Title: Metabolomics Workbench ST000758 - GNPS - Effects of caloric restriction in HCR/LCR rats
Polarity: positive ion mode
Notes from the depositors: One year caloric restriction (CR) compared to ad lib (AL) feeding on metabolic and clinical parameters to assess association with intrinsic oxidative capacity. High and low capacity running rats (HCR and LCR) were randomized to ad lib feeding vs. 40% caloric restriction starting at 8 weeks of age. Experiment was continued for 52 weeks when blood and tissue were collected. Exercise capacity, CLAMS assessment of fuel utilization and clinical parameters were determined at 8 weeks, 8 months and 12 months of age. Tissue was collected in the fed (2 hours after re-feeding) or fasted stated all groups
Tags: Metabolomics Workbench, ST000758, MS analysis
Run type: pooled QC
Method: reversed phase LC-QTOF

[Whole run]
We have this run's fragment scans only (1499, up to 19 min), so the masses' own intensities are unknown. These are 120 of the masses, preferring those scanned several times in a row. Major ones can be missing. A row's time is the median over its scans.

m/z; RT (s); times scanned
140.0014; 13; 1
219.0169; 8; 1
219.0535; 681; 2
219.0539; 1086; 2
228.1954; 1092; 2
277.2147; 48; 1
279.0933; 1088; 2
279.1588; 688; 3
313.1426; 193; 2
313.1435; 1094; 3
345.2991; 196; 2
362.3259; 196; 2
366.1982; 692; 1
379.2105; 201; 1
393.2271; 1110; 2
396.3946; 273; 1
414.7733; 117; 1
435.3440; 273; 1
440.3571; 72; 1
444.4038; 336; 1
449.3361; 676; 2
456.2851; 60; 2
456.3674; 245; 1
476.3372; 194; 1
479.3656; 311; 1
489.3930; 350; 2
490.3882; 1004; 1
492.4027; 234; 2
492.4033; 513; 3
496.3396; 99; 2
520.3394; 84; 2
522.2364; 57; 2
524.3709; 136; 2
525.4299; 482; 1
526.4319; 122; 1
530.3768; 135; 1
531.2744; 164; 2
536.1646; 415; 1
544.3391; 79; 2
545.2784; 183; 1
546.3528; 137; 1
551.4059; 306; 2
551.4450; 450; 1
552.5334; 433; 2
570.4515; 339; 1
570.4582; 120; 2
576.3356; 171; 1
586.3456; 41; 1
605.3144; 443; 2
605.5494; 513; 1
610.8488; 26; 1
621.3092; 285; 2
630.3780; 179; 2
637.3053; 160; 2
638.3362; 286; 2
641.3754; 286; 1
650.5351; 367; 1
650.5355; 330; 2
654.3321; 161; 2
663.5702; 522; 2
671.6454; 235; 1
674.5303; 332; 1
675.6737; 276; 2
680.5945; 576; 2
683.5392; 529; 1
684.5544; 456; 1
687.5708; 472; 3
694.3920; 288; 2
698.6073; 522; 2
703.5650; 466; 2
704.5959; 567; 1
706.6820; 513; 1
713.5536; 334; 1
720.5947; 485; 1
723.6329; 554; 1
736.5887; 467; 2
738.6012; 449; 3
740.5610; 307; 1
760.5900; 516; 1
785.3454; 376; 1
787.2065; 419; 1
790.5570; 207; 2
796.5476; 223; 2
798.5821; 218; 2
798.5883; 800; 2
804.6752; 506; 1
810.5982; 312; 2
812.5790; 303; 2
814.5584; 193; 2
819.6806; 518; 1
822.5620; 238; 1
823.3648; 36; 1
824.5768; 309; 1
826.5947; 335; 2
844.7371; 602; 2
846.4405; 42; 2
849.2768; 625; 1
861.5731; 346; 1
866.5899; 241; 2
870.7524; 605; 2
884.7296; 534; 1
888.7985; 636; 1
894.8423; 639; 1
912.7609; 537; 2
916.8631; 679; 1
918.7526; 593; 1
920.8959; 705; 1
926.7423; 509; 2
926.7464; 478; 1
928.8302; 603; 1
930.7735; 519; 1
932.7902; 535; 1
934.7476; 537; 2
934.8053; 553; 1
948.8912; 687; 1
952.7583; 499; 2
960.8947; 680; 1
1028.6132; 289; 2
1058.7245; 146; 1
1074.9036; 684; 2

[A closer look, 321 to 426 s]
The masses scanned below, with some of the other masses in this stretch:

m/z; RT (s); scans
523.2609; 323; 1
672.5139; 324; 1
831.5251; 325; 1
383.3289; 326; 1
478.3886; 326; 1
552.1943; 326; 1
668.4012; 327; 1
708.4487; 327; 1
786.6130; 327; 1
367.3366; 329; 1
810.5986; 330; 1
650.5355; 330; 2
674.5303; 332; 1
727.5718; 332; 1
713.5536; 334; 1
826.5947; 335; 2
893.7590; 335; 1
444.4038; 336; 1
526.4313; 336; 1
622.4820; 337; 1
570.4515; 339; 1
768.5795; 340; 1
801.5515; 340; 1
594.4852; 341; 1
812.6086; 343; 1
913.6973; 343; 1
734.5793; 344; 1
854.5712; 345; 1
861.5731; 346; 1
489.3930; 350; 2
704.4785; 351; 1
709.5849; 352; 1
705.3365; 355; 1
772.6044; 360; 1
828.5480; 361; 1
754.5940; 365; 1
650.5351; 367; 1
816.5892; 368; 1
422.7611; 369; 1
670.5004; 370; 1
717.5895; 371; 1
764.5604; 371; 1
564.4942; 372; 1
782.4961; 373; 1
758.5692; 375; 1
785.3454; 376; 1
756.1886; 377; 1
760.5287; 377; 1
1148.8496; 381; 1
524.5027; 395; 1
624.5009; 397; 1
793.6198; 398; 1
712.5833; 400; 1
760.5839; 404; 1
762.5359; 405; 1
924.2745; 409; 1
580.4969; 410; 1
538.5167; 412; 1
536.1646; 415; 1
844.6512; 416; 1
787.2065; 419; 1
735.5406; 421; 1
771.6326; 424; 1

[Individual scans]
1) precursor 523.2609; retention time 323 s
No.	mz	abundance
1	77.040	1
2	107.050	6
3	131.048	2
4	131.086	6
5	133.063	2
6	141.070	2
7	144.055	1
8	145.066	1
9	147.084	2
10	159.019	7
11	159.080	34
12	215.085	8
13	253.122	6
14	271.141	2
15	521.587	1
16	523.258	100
Fragments with one fitting formula: 131.086 C10H11+, 107.050 C7H7O+.

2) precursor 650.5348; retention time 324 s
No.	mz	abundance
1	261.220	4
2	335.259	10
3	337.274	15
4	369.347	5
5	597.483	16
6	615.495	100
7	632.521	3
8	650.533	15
C39H72NO6+; most likely C39H68O6 as [M+NH4]+. No structure assigned. Confidence 0.87.
Peaks: m/z 335.259 C21H35O3+; m/z 337.274 C21H37O3+; m/z 615.495 C39H67O5+ loss of H2O + NH3; m/z 650.533 precursor

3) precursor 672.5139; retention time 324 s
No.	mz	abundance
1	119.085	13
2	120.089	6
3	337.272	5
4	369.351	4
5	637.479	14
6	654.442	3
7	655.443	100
Tentative composition C39H71NNaO6+. Another ion of the same compound would help confirm this. Some main peaks are unassigned, so the spectrum may be mixed.

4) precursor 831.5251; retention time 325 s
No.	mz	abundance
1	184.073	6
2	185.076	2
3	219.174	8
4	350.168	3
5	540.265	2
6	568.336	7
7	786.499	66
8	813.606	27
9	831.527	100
Tentative composition C46H81KO8P+. Another ion of the same compound would help confirm this. Confidence 0.53.
Peaks: m/z 219.174 C15H23O+; m/z 786.499 C44H76KO7P+•; m/z 831.527 precursor

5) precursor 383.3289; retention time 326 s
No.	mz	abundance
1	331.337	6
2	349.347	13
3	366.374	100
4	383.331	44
Tentative composition C27H43O+. The call may need more than this one scan. Some main peaks are unassigned, so the spectrum may be mixed.

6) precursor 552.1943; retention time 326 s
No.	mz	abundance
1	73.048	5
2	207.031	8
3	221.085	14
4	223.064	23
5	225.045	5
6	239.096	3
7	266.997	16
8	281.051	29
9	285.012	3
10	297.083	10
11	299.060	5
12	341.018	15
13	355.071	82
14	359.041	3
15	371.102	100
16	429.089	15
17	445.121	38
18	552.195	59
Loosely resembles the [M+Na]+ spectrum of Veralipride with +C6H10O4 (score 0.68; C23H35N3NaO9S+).

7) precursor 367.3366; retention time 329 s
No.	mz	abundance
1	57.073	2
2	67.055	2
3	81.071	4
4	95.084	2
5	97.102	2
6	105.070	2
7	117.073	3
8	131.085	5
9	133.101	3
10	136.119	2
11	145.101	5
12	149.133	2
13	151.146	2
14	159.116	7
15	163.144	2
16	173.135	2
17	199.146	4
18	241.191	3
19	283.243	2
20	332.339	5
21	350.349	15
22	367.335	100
Tentative composition C27H43+.

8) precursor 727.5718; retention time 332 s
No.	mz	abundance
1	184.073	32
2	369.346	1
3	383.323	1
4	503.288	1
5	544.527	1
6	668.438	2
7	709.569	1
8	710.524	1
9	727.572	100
SM 36:3;O2, C41H79N2O6P, [M+H]+; sphingomyelin by its class-specific fragments.
Peaks: m/z 184.073 C5H15NO4P+; m/z 709.569 C41H78N2O5P+ loss of H2O; m/z 727.572 precursor

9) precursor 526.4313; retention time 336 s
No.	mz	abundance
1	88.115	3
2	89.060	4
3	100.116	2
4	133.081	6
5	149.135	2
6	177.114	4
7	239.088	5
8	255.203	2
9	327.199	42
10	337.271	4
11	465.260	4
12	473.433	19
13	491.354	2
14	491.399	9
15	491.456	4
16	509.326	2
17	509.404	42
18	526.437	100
Mass differences fit NH3 to 509.404. Fragments with one fitting formula: 89.060 C4H9O2+.

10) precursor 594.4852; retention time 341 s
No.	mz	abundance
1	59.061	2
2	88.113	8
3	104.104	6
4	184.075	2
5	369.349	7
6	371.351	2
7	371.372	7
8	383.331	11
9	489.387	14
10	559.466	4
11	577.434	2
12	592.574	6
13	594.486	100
Fragments with one fitting formula: 88.113 C5H14N+, 59.061 C2H7N2+.

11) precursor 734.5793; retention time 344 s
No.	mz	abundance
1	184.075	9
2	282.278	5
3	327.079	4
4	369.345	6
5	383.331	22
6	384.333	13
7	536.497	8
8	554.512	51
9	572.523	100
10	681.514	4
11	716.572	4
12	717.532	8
C40H80NO10+; most likely C40H79NO10 as [M+H]+. No structure assigned. Confidence 0.97.
Peaks: m/z 282.278 C18H36NO+; m/z 383.331 C27H43O+; m/z 554.512 C34H68NO4+; m/z 572.523 C34H70NO5+; m/z 716.572 C40H78NO9+ loss of H2O

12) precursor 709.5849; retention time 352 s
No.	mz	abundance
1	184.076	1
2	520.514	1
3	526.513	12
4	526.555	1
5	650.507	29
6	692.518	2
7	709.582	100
Tentative formulas, best first: C45H77N2O4+ 0.09.

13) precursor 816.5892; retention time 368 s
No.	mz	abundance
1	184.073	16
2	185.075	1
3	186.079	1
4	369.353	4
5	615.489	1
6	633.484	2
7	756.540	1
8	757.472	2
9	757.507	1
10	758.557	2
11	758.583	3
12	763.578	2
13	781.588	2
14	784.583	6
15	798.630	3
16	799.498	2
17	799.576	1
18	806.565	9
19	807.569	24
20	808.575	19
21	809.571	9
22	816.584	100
Lipid: PC O-40:8 (C48H82NO7P, [M+H]+). Only the total of carbons and double bonds is known.
Peaks: m/z 184.073 C5H15NO4P+; m/z 369.353 C27H45+; m/z 615.489 C39H68O3P+; m/z 758.583 C46H81NO5P+ loss of C2H2O2; m/z 816.584 precursor

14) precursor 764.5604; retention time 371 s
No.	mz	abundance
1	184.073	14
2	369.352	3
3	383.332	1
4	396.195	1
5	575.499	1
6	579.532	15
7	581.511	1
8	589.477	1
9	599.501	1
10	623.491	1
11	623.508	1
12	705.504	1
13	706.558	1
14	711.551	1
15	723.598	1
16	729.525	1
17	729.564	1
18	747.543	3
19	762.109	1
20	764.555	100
Level 3: PC O-36:6 | C44H78NO7P | [M+H]+.
Peaks: m/z 184.073 C5H15NO4P+; m/z 369.352 C27H45+; m/z 383.332 C27H43O+; m/z 579.532 C37H71O4+; m/z 589.477 C37H66O3P+; m/z 599.501 C39H67O4+; m/z 706.558 C42H77NO5P+ loss of C2H2O2; m/z 729.525 C44H74O6P+ loss of H2O + NH3; m/z 764.555 precursor

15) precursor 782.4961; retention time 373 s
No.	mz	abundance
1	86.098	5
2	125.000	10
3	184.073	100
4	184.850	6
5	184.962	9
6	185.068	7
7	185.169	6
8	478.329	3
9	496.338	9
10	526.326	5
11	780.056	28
Tentative composition C42H73NO10P+. Confidence 0.79.
Structure candidates for C42H72NO10P [M+H]+, most likely first: CCCCC=CCCCCCCCC(=O)OCC(COP(=O)([O-])OCC[N+](C)(C)C)OC(=O)CCCC=CCC1C=CC(=O)C1C=CC(O)CCCCC 0.17; CCCCC=CCCCCCCCC(=O)OC(COC(=O)CCCC=CCC1C=CC(=O)C1C=CC(O)CCCCC)COP(=O)([O-])OCC[N+](C)(C)C 0.06; none of these 0.77
Peaks: m/z 125.000 C2H6O4P+; m/z 184.073 C5H15NO4P+; m/z 496.338 C24H51NO7P+

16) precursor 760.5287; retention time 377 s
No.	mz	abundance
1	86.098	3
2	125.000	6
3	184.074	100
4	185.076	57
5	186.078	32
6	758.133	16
ether phosphatidylcholine; PC O-36:8; C44H74NO7P; [M+H]+.
Peaks: m/z 125.000 C2H6O4P+; m/z 184.074 C5H15NO4P+

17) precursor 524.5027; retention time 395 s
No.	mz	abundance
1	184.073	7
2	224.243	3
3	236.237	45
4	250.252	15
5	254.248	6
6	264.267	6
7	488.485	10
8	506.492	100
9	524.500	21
Probably Cer 33:1;O2, C33H65NO3, as [M+H]+. Confidence 0.79.
Peaks: m/z 236.237 C16H30N+; m/z 250.252 C17H32N+; m/z 254.248 C16H32NO+; m/z 264.267 C18H34N+; m/z 488.485 C33H62NO+ loss of 2 H2O; m/z 506.492 C33H64NO2+ loss of H2O; m/z 524.500 precursor

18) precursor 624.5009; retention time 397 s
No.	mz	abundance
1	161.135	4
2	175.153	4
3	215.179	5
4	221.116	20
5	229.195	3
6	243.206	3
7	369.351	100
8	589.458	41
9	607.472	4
Tentative composition C40H66NO4+. Another ion of the same compound would help confirm this. Confidence 0.50.
Peaks: m/z 215.179 C16H23+; m/z 369.351 C27H45+

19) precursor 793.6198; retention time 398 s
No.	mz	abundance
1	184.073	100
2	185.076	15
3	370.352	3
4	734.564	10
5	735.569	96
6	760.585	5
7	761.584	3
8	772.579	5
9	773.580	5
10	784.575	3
A weak lead: SM 41:5;O2, C46H85N2O6P, [M+H]+. Confidence 0.64.
Peaks: m/z 184.073 C5H15NO4P+; m/z 734.564 C44H79O6P+•; m/z 735.569 C44H80O6P+ loss of C2H6N2

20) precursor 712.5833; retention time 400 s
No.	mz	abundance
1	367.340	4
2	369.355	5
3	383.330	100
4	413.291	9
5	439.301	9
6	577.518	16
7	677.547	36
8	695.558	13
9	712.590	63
Mass differences fit NH3 to 695.558, H2O + NH3 to 677.547.

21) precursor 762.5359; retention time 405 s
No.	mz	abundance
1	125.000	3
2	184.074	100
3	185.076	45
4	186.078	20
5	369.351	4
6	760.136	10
Tentative composition C44H77NO7P+. This scan alone may not settle the call. Confidence 0.72.
Peaks: m/z 184.074 C5H15NO4P+

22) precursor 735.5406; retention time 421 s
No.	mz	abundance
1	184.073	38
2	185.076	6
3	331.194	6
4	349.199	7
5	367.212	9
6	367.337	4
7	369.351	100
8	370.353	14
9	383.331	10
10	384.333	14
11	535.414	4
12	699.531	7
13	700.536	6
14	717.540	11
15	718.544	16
Tentative composition C42H76N2O6P+. Confidence 0.66.
Peaks: m/z 184.073 C5H15NO4P+; m/z 369.351 C27H45+; m/z 383.331 C27H43O+; m/z 718.544 C42H75N2O5P+•

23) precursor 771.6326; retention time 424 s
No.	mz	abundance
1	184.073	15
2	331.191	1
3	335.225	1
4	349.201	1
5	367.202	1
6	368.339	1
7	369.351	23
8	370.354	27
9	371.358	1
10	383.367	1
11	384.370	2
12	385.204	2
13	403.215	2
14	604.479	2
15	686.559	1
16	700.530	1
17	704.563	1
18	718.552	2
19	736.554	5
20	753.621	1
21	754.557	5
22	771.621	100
[M+H]+ of SM 39:2;O2, C44H87N2O6P (rule-based lipid annotation).
Peaks: m/z 184.073 C5H15NO4P+; m/z 369.351 C27H45+; m/z 383.367 C28H47+

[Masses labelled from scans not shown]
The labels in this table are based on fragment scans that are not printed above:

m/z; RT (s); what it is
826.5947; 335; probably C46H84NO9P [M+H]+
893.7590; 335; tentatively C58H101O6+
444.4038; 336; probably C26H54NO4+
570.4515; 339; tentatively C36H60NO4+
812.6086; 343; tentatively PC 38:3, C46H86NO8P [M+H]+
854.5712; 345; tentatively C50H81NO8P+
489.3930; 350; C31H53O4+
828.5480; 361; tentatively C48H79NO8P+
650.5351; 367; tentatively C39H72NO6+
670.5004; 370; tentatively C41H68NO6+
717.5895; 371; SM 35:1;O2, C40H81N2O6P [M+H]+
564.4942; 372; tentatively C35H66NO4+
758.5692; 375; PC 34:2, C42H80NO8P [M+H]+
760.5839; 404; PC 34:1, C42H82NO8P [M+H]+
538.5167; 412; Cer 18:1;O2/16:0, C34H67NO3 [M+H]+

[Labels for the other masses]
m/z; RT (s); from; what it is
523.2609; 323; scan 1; unlabelled
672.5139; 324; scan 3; tentatively C39H71NNaO6+ (the spectrum may be mixed)
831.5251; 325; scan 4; tentatively C46H81KO8P+
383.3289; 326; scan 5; tentatively C27H43O+ (the spectrum may be mixed)
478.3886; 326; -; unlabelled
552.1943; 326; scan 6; unlabelled
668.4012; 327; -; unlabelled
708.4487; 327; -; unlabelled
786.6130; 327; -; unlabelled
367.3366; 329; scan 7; tentatively C27H43+
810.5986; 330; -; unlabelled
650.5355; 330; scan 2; probably C39H68O6 [M+NH4]+
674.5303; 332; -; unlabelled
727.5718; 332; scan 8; SM 36:3;O2, C41H79N2O6P [M+H]+
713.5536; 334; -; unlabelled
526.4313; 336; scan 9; unlabelled
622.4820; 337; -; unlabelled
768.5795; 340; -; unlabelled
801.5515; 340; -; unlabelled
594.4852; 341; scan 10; unlabelled
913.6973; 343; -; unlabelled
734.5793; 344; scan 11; probably C40H79NO10 [M+H]+
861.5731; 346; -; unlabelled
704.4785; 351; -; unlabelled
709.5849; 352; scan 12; unlabelled
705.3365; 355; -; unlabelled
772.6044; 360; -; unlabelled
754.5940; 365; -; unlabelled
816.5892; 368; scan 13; PC O-40:8, C48H82NO7P [M+H]+
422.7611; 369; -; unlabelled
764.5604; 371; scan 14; PC O-36:6, C44H78NO7P [M+H]+
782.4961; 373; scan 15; tentatively C42H73NO10P+
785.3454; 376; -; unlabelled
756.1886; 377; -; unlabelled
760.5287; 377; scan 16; PC O-36:8, C44H74NO7P [M+H]+
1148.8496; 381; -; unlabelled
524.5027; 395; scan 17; likely Cer 33:1;O2, C33H65NO3 [M+H]+
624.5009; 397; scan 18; tentatively C40H66NO4+
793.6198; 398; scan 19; tentatively SM 41:5;O2, C46H85N2O6P [M+H]+
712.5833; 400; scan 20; unlabelled
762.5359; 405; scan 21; tentatively C44H77NO7P+
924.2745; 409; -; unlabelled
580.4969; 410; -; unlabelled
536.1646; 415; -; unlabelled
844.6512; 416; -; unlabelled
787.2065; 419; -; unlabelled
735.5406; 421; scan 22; tentatively C42H76N2O6P+
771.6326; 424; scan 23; SM 39:2;O2, C44H87N2O6P [M+H]+